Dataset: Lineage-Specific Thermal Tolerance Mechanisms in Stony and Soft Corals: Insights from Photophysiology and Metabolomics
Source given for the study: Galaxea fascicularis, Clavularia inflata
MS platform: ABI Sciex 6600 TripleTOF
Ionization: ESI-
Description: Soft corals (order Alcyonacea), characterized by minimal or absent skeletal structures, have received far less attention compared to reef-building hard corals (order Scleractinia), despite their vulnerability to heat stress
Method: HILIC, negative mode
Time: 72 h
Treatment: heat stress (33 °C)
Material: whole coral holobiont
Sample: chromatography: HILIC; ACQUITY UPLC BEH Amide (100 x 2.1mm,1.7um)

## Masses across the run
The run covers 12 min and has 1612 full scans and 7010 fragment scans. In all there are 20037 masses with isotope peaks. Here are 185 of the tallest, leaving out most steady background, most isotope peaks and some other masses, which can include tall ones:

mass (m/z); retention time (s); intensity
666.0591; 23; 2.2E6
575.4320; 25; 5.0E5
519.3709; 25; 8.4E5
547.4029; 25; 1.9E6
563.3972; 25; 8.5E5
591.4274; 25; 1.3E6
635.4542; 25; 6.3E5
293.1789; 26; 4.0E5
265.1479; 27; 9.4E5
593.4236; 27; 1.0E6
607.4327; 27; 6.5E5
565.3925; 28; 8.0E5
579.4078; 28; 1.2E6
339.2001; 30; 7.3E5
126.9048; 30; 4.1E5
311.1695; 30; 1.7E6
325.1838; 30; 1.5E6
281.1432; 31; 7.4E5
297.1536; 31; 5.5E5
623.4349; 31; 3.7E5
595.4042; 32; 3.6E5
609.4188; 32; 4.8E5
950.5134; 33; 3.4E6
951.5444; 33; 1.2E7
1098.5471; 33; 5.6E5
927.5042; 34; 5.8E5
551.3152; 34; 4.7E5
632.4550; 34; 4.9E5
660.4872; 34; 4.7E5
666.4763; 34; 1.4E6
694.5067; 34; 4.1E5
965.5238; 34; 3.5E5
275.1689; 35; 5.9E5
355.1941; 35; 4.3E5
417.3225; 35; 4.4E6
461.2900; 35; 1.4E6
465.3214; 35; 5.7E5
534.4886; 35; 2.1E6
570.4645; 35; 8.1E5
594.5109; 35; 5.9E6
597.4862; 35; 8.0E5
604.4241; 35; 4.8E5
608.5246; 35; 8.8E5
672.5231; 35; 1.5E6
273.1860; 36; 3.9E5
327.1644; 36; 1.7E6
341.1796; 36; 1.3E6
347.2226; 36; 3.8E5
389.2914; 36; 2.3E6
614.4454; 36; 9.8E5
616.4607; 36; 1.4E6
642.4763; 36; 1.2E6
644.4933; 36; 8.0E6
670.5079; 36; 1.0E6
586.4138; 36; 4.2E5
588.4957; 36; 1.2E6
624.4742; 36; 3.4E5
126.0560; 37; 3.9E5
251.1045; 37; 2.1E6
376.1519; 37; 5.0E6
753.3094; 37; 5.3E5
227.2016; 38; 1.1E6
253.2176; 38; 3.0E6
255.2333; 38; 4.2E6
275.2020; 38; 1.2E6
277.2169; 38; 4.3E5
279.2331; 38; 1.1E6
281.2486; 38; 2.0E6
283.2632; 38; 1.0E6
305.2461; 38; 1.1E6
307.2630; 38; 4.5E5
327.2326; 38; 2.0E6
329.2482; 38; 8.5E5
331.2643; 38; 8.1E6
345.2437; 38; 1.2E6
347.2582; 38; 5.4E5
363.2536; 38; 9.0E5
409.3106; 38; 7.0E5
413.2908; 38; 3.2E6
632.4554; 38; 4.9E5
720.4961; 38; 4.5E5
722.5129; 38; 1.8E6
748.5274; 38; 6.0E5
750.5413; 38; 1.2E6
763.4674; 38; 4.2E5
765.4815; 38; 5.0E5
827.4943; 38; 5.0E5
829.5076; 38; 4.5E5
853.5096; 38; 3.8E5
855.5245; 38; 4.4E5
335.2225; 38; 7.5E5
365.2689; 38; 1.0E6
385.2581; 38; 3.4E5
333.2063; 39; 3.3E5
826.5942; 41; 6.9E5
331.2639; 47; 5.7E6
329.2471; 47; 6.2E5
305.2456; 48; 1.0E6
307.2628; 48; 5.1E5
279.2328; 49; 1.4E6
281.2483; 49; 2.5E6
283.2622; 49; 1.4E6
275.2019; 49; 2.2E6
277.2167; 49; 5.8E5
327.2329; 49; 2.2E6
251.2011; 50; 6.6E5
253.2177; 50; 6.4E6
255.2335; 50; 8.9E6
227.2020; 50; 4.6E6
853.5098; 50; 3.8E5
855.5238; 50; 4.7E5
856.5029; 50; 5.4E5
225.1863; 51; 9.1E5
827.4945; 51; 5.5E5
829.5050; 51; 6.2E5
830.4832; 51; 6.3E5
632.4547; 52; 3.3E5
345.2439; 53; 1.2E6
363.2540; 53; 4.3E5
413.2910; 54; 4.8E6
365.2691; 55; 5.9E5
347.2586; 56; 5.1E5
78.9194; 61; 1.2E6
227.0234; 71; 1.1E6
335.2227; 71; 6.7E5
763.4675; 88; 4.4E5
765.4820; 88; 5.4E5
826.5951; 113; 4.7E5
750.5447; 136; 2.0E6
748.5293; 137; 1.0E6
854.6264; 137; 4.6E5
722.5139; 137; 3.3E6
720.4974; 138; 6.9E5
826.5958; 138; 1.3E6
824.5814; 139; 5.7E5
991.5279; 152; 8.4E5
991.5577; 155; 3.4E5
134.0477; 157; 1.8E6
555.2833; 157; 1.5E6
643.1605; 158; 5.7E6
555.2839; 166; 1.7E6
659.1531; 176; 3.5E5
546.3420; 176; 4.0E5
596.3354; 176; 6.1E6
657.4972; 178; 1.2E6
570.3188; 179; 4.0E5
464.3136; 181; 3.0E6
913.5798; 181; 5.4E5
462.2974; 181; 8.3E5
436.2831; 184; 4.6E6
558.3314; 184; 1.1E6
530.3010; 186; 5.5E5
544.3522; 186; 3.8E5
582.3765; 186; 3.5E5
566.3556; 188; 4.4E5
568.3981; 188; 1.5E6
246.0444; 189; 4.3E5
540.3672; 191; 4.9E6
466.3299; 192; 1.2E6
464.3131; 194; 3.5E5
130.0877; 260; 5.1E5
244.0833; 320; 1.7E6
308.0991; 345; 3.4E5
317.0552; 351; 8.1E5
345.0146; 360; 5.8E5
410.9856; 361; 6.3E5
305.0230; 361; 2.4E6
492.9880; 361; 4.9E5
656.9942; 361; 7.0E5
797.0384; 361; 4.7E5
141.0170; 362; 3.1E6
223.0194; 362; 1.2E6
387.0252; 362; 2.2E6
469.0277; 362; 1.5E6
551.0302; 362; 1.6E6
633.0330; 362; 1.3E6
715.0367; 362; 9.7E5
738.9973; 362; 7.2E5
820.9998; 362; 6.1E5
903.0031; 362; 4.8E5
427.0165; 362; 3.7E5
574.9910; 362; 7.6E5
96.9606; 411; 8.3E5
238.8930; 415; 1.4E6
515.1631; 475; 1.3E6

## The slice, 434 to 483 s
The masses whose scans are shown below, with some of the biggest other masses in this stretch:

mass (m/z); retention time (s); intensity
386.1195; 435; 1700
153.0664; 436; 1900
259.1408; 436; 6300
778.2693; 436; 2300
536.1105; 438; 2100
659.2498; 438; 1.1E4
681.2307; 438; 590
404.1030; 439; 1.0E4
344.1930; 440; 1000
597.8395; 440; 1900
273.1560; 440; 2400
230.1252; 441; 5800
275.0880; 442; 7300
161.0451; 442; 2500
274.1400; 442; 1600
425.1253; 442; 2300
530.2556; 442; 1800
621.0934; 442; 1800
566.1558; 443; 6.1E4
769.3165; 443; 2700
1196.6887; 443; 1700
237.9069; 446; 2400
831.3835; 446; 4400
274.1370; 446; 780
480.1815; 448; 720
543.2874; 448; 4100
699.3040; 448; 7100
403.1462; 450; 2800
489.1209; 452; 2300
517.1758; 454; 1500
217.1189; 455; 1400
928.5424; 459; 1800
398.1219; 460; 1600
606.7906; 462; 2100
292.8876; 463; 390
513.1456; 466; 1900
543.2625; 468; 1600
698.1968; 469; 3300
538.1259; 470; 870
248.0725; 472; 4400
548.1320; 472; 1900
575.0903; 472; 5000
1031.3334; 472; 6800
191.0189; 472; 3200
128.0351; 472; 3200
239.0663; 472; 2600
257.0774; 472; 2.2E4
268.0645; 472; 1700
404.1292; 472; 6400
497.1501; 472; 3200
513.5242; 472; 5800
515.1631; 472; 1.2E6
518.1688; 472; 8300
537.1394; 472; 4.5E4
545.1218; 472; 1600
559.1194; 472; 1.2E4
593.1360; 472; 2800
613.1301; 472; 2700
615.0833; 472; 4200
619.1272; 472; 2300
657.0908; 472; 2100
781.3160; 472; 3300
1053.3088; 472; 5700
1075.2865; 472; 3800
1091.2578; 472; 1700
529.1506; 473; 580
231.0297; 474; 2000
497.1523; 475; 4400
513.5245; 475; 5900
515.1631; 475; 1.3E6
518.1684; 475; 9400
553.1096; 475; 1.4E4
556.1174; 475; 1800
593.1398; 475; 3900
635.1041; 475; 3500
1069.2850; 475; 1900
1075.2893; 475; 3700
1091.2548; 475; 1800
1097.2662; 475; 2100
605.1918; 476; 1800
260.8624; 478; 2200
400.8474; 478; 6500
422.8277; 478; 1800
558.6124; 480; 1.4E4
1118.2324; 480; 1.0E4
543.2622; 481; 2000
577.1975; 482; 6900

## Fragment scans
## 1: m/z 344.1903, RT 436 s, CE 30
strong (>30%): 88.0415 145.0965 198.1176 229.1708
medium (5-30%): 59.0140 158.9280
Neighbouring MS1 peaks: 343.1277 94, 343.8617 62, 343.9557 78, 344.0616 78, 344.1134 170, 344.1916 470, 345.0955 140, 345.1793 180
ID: Low-mass fragments fit 88.0415 C3H6NO2-, 59.0140 C2H3O2-.

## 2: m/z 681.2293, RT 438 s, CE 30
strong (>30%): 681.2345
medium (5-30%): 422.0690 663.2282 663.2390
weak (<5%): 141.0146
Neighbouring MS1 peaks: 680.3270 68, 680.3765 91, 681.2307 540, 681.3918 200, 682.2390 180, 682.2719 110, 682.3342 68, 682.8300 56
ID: Tentative composition C26H38N6NaO14-. Another ion of the same compound would help confirm this. Estimated probability 0.76.
Assigned peaks:
- 663.2282 C26H36N6NaO13- (loss of H2O)
- 681.2345 C26H38N6NaO14- precursor

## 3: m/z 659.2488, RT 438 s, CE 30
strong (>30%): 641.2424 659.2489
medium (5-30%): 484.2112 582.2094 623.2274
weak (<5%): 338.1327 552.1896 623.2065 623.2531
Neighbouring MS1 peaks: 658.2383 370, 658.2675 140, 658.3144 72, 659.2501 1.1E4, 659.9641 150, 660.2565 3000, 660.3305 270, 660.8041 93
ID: Ion C26H39N6O14-, likely [M-H]- of C26H40N6O14; structure open. Estimated probability 0.78.
Assigned peaks:
- 338.1327 C10H20N5O8-
- 582.2094 C24H32N5O12- (loss of C2H7NO2)
- 623.2274 C26H35N6O12- (loss of 2 H2O)
- 641.2424 C26H37N6O13- (loss of H2O)
- 659.2489 C26H39N6O14- precursor

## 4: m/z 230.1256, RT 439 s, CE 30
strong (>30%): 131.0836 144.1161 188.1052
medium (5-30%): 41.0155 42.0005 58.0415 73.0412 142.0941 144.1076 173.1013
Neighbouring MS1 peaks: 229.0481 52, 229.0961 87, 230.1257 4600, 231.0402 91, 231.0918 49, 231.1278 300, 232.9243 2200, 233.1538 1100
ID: Ion C8H16N5O3-, likely [M-H]- of C8H17N5O3; structure open. Estimated probability 0.97. Likely class: Carboxylic acids and derivatives.
Assigned peaks:
- 73.0412 C2H5N2O-
- 131.0836 C5H11N2O2- (loss of C3H5N3O)
- 188.1052 C7H14N3O3- (loss of CH2N2)
Ranked candidates for C8H17N5O3 [M-H]-:
- Gly-Arg, N=C(N)NCCCC(NC(=O)CN)C(=O)O 46%
- not listed 54%

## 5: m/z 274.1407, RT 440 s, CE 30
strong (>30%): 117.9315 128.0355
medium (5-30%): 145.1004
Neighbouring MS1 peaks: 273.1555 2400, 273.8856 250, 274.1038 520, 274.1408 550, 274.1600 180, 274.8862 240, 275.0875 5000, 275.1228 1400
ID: Tentatively NC(CCCCNC(=O)CCC(N)C(=O)O)C(=O)O or a related isomer (C11H21N3O5, [M-H]-). Estimated probability 0.56. The spectrum may be mixed.
Assigned peaks:
- 128.0355 C5H6NO3-
Ranked candidates for C11H21N3O5 [M-H]-:
- NC(CCCCNC(=O)CCC(N)C(=O)O)C(=O)O 42%
- gamma-Glutamyllysine, NCCCCC(NC(=O)CCC(N)C(=O)O)C(=O)O 6%
- not listed 52%

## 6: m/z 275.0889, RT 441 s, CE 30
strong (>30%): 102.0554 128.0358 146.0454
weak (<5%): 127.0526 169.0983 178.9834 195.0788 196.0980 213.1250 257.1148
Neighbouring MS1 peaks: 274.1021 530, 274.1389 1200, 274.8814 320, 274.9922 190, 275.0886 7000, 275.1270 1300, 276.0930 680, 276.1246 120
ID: The ion is C10H15N2O7-. Estimated probability 1.00. Likely class: Carboxylic acids and derivatives.
Assigned peaks:
- 102.0554 C4H8NO2-
- 128.0358 C5H6NO3-
- 146.0454 C5H8NO4-

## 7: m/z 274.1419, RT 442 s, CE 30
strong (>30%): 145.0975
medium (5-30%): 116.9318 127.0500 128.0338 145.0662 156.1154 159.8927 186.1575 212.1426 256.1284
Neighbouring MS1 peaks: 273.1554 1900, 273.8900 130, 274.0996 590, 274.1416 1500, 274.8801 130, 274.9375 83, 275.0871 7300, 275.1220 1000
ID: Formula candidates: C11H20N3O5-, score 0.12. Low-mass fragments fit 145.0975 C6H13N2O2-.

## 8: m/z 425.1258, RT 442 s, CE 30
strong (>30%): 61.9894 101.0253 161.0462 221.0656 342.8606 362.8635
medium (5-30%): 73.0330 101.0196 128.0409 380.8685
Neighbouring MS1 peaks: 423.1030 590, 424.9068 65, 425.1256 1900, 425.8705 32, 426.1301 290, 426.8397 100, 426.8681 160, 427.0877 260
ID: Tentative composition C15H22N4NaO9-. Another ion of the same compound would help confirm this. Estimated probability 0.55.
Assigned peaks:
- 101.0253 C4H5O3-

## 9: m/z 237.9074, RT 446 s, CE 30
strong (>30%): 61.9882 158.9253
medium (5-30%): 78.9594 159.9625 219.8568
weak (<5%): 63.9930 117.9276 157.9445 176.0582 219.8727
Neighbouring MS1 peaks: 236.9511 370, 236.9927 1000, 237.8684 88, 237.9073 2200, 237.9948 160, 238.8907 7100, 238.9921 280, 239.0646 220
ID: Reads as inorganic or metal-containing ion. Estimated probability 0.80.

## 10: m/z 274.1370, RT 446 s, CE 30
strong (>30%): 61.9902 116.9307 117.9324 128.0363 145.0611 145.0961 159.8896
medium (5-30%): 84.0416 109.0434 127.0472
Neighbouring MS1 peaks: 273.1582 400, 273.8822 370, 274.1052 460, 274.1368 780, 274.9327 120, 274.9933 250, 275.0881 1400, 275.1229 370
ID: Precursor loses C5H7NO3 to 145.0961. The spectrum may be mixed.

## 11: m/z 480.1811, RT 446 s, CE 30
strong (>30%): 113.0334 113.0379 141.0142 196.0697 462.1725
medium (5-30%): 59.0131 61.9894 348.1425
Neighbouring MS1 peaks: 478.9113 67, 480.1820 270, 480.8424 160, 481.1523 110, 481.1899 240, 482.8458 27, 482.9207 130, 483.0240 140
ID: Tentative composition C18H30N3O12-. Estimated probability 0.63.
Assigned peaks:
- 59.0131 C2H3O2-
- 462.1725 C18H28N3O11- (loss of H2O)
Ranked candidates for C18H31N3O12 [M-H]-:
- CC(=O)NC1C(NC(=O)CC(N)C(=O)O)OC(COC2OC(C)C(O)C(O)C2O)C(O)C1O 46%
- not listed 54%

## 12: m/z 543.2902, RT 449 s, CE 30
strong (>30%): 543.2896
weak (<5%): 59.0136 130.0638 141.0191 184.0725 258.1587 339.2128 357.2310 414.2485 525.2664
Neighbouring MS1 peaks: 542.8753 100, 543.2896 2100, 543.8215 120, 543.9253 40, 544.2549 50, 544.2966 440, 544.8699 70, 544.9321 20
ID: Precursor loses C5H7NO3 to 414.2485. Low-mass fragments fit 59.0136 C2H3O2-.

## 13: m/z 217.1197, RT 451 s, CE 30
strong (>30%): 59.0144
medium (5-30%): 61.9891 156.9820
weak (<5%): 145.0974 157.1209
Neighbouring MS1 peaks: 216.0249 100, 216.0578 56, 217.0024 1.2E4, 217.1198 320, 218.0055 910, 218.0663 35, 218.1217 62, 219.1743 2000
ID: Ion C9H17N2O4-, likely [M-H]- of C9H18N2O4; structure open. Estimated probability 0.84. Likely class: Carboxylic acids and derivatives. The spectrum may be mixed.
Assigned peaks:
- 59.0144 C2H3O2-
- 145.0974 C6H13N2O2- (loss of C3H4O2)

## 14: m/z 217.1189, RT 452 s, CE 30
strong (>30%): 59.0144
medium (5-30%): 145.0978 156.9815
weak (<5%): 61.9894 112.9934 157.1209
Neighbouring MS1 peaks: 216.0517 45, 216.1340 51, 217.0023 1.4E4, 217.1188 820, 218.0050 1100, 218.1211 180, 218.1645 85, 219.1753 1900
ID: Ion C9H17N2O4-, likely [M-H]- of C9H18N2O4; structure open. Estimated probability 0.84. Likely class: Carboxylic acids and derivatives. The spectrum may be mixed.
Assigned peaks:
- 59.0144 C2H3O2-
- 145.0978 C6H13N2O2- (loss of C3H4O2)

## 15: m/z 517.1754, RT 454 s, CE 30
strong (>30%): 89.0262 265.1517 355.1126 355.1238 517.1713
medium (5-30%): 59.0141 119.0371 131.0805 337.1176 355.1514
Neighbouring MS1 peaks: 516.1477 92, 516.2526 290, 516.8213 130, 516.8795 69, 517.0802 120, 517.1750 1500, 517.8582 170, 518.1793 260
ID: Precursor loses C6H10O5 to 355.1238. Low-mass fragments fit 59.0141 C2H3O2-.

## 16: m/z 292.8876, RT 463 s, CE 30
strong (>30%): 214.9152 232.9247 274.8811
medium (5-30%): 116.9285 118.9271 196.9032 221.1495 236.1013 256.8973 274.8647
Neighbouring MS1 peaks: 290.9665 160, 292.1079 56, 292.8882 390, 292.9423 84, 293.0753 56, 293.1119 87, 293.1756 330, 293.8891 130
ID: Reads as inorganic or metal-containing ion. Estimated probability 0.80. The spectrum may be mixed.

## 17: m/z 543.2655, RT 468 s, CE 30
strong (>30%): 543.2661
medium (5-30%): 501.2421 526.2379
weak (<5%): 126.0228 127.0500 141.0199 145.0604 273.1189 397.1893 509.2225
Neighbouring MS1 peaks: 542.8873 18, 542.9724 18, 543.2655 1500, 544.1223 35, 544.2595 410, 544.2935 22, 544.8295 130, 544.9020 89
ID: Formula candidates: C31H38F3N2OS-, score 0.20. Precursor loses NH3 to 526.2379.

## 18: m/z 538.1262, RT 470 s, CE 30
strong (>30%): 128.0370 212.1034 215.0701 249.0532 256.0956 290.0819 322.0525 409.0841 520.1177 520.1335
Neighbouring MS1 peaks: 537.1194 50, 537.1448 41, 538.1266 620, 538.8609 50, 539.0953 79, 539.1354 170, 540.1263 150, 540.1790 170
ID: Formula candidates: C23H22F2N3O10-, score 0.19; C26H24N3O8S-, score 0.08. Precursor loses H2O to 520.1177, C5H7NO3 to 409.0841.

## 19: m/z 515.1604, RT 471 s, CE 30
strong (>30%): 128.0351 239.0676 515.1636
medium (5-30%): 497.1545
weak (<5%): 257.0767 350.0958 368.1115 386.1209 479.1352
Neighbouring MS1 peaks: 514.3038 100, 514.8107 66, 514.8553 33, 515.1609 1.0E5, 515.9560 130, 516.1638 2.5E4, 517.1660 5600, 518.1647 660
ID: Ion C20H27N4O12-, likely [M-H]- of C20H28N4O12; structure open. Estimated probability 0.85.
Assigned peaks:
- 128.0351 C5H6NO3-
- 239.0676 C10H11N2O5-
- 368.1115 C15H18N3O8-
- 497.1545 C20H25N4O11- (loss of H2O)
- 515.1636 C20H27N4O12- precursor
Ranked candidates for C20H28N4O12 [M-H]-:
- O=C(O)CCC(NC(=O)C(CCC(=O)O)NC(=O)C(CCC(=O)O)NC(=O)C1CCC(=O)N1)C(=O)O (in silico) 13%
- O=C(O)CCC1NC(=O)C(CCC(=O)O)NC(=O)C(CCC(=O)O)NC(=O)C(CCC(=O)O)NC1=O (in silico) 7%
- not listed 80%

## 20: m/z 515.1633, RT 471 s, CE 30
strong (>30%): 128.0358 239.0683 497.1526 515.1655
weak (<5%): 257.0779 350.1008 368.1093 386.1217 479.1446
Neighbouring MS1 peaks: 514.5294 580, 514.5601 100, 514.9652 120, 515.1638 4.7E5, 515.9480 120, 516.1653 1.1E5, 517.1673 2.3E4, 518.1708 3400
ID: Ion C20H27N4O12-, likely [M-H]- of C20H28N4O12; structure open. Estimated probability 0.85.
Assigned peaks:
- 128.0358 C5H6NO3-
- 239.0683 C10H11N2O5-
- 368.1093 C15H18N3O8-
- 497.1526 C20H25N4O11- (loss of H2O)
- 515.1655 C20H27N4O12- precursor
Ranked candidates for C20H28N4O12 [M-H]-:
- O=C(O)CCC(NC(=O)C(CCC(=O)O)NC(=O)C(CCC(=O)O)NC(=O)C1CCC(=O)N1)C(=O)O (in silico) 13%
- O=C(O)CCC1NC(=O)C(CCC(=O)O)NC(=O)C(CCC(=O)O)NC(=O)C(CCC(=O)O)NC1=O (in silico) 7%
- not listed 80%

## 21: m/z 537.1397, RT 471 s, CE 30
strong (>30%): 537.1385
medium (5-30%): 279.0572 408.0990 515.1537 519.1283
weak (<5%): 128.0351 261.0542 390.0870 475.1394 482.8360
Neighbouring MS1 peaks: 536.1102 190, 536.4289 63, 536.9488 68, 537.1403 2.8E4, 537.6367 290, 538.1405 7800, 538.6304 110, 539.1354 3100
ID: Formula candidates: C29H21N4O7-, score 0.21. Precursor loses H2O to 519.1283, C5H7NO3 to 408.0990. Low-mass fragments fit 128.0351 C5H6NO3-.

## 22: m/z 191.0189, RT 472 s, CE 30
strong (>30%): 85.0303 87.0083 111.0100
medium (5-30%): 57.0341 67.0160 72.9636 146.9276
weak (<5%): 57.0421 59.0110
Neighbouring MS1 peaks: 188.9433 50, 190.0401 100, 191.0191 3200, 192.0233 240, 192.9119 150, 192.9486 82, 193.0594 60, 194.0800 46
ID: Tentative composition C6H7O7-. Possibly formed in the source. Estimated probability 0.84.
Assigned peaks:
- 57.0341 C3H5O-
- 85.0303 C4H5O2-
- 87.0083 C3H3O3-

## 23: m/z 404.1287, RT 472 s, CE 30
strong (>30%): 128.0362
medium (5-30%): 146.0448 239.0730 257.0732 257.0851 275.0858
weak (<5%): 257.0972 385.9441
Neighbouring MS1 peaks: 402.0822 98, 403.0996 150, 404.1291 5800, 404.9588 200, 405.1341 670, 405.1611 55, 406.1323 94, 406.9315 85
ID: The ion is C15H22N3O10-. Estimated probability 0.99. Likely class: Carboxylic acids and derivatives.
Assigned peaks:
- 128.0362 C5H6NO3-
- 146.0448 C5H8NO4-

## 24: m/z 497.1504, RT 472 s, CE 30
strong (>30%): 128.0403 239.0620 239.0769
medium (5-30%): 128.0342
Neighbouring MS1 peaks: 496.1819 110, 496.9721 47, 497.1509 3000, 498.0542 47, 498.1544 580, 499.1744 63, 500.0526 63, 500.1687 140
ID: Elutes with scan 19, and the two masses fit one molecule, C20H28N4O12, as [M-H]- there and [M-H-H2O]- here. The ion is then C20H25N4O11-.

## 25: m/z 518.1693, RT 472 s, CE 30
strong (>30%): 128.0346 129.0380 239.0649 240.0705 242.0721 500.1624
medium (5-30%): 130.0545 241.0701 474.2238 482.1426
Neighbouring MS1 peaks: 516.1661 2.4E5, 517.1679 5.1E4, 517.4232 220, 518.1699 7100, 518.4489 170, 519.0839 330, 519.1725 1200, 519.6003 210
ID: Precursor loses H2O to 500.1624.

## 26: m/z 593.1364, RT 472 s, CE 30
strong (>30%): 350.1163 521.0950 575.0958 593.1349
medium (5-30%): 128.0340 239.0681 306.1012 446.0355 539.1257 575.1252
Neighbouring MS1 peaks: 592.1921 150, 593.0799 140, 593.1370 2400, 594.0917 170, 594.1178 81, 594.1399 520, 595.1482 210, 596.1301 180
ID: Precursor loses H2O to 575.1252.

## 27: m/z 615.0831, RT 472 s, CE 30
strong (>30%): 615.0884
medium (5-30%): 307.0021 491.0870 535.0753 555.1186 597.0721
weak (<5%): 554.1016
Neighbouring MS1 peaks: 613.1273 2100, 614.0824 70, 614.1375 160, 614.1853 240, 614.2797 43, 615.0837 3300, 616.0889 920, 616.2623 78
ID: Formula candidates: C23H21F2N4O12S-, score 0.49; C32H18F3N2O6S-, score 0.49. Precursor loses H2O to 597.0721.

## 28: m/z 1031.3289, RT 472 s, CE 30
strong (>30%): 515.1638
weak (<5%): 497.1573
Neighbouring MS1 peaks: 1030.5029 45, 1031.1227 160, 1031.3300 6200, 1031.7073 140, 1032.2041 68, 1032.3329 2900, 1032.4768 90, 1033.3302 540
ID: Comes out with scan 19, and the two masses fit one molecule, C20H28N4O12, as [M-H]- there and [2M-H]- here. That would make the ion C40H55N8O24-.

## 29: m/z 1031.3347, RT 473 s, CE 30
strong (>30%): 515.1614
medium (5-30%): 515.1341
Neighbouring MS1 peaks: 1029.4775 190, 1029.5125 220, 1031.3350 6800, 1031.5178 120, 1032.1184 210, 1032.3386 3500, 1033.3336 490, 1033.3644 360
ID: Elutes with scan 19, and the two masses fit one molecule, C20H28N4O12, as [M-H]- there and [2M-H]- here. That would make the ion C40H55N8O24-.

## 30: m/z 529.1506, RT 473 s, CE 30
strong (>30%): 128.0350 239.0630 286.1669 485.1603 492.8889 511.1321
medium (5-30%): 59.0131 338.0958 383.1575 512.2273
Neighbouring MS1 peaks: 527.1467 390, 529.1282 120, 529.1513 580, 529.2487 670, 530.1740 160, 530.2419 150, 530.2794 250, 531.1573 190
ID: Precursor loses CO2 to 485.1603. Low-mass fragments fit 128.0350 C5H6NO3-, 59.0131 C2H3O2-. The spectrum may be mixed.

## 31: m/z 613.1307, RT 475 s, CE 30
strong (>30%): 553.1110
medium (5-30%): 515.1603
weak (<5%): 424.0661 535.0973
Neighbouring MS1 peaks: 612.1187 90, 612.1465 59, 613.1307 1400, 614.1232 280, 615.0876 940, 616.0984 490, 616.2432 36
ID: Formula candidates: C19H35O18P2-, score 0.12. Precursor loses C2H4O2 to 553.1110.

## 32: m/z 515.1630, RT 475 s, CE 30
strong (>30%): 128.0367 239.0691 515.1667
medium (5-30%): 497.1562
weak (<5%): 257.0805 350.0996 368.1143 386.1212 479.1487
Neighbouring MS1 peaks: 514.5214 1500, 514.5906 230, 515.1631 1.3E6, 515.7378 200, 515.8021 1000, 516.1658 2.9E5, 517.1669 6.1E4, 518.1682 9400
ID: Ion C20H27N4O12-, likely [M-H]- of C20H28N4O12; structure open.

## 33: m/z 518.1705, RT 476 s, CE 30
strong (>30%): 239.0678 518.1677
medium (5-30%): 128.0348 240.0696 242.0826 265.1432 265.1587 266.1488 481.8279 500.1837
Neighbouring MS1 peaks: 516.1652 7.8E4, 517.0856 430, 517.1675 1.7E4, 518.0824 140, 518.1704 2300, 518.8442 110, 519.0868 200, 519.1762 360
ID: Low-mass fragments fit 128.0348 C5H6NO3-.

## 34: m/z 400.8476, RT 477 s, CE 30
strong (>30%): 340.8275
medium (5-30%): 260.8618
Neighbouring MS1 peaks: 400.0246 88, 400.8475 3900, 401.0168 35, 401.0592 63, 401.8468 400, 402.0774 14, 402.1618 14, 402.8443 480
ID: Tentative composition C10H7Cl6O4-. Estimated probability 0.57.
Assigned peaks:
- 260.8618 C7H2Cl5-
- 340.8275 C8H3Cl6O2- (loss of C2H4O2)
Ranked candidates for C8H4Cl6O2 [M+CH3COO]-:
- O=C(O)C1CC2(Cl)C(Cl)=C(Cl)C1(Cl)C2(Cl)Cl 46%
- not listed 54%

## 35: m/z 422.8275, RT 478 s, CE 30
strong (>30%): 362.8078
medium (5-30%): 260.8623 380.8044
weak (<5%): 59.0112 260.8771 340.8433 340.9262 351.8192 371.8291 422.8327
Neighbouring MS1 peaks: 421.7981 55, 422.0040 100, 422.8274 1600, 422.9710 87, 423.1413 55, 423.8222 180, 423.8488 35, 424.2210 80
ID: Reads as inorganic or metal-containing ion. Estimated probability 0.80.

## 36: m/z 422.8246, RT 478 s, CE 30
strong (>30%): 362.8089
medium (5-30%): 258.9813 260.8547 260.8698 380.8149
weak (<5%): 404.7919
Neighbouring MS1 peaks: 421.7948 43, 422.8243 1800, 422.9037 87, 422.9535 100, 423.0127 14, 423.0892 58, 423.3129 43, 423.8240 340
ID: Reads as inorganic or metal-containing ion. Estimated probability 0.80.

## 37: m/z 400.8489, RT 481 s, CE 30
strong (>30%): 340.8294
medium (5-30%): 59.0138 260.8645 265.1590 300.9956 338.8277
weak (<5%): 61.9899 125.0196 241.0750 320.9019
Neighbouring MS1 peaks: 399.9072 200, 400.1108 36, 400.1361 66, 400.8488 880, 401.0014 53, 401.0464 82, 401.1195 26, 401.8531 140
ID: Precursor loses C2H4O2 to 340.8294. Low-mass fragments fit 59.0138 C2H3O2-.

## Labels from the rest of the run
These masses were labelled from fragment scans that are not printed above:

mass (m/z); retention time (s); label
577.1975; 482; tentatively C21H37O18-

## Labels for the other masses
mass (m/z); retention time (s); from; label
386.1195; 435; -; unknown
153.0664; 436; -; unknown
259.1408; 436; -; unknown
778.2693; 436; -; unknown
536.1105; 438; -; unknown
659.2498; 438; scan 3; probably C26H40N6O14 [M-H]-
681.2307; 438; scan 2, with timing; probably [M+Na-2H]- of the molecule that gives 659.2498 (C26H40N6O14)
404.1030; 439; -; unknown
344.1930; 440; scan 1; unknown
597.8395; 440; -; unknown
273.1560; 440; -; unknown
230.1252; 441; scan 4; probably C8H17N5O3 [M-H]-
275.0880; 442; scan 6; C10H15N2O7-
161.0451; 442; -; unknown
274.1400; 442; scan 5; tentatively NC(CCCCNC(=O)CCC(N)C(=O)O)C(=O)O or an isomer, C11H21N3O5 [M-H]- (the spectrum may be mixed)
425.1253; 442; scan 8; tentatively C15H22N4NaO9-
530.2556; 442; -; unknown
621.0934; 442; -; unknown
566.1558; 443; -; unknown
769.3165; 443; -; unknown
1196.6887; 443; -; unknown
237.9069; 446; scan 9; probably an inorganic or metal-containing ion
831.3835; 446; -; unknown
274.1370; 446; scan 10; unknown
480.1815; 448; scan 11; tentatively C18H30N3O12-
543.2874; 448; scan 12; unknown
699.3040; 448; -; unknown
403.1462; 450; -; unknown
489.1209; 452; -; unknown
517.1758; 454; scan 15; unknown
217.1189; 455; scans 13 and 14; probably C9H18N2O4 [M-H]- (the spectrum may be mixed)
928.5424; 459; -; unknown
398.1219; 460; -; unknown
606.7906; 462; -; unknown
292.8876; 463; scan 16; probably an inorganic or metal-containing ion
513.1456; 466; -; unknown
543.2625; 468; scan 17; unknown
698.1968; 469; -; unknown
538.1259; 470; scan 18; unknown
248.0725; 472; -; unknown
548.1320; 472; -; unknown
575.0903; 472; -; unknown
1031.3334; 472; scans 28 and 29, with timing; probably [2M-H]- of the molecule that gives 515.1631 (C20H28N4O12)
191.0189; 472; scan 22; tentatively C6H7O7-
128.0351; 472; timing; probably an in-source fragment of the molecule that gives 515.1631 (C20H28N4O12)
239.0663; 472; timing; probably an in-source fragment of the molecule that gives 515.1631 (C20H28N4O12)
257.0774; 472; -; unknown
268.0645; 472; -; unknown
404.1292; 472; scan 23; C15H22N3O10-
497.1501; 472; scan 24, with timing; probably [M-H-H2O]- of the molecule that gives 515.1631 (C20H28N4O12)
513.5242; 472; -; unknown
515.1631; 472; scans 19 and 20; probably C20H28N4O12 [M-H]-
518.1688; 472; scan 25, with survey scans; probably an isotope peak of 515.1631
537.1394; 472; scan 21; unknown
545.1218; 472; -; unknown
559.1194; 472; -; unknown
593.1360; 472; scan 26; unknown
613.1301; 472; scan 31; unknown
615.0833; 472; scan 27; unknown
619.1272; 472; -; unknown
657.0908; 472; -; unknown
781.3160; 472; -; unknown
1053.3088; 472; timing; probably [2M+Na-2H]- of the molecule that gives 515.1631 (C20H28N4O12)
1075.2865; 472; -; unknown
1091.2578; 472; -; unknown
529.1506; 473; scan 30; unknown
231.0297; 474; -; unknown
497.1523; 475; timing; probably [M-H-H2O]- of the molecule that gives 515.1631 (C20H28N4O12)
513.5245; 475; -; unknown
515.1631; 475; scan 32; probably C20H28N4O12 [M-H]-
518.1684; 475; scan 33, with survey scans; probably an isotope peak of 515.1631
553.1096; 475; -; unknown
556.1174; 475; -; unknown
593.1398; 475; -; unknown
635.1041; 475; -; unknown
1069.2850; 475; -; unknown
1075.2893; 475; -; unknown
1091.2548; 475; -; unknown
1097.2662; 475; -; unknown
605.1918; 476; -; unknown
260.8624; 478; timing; probably an in-source fragment of the molecule that gives 400.8474 (tentatively C10H7Cl6O4-)
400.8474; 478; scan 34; tentatively C10H7Cl6O4-
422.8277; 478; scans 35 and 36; probably an inorganic or metal-containing ion
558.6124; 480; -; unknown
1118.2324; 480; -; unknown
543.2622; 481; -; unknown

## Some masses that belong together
- At 438 s, 2 masses probably come from one molecule, C26H40N6O14: 659.2498 [M-H]- and 681.2307 [M+Na-2H]-.
- At 472 s, 6 masses probably come from one molecule, C20H28N4O12: 515.1631 [M-H]-, 497.1501 [M-H-H2O]-, 1031.3334 [2M-H]-, 1053.3088 [2M+Na-2H]-, 128.0351 fragment and 239.0663 fragment.
- At 475 s, 2 masses probably come from one molecule, C20H28N4O12: 515.1631 [M-H]- and 497.1523 [M-H-H2O]-.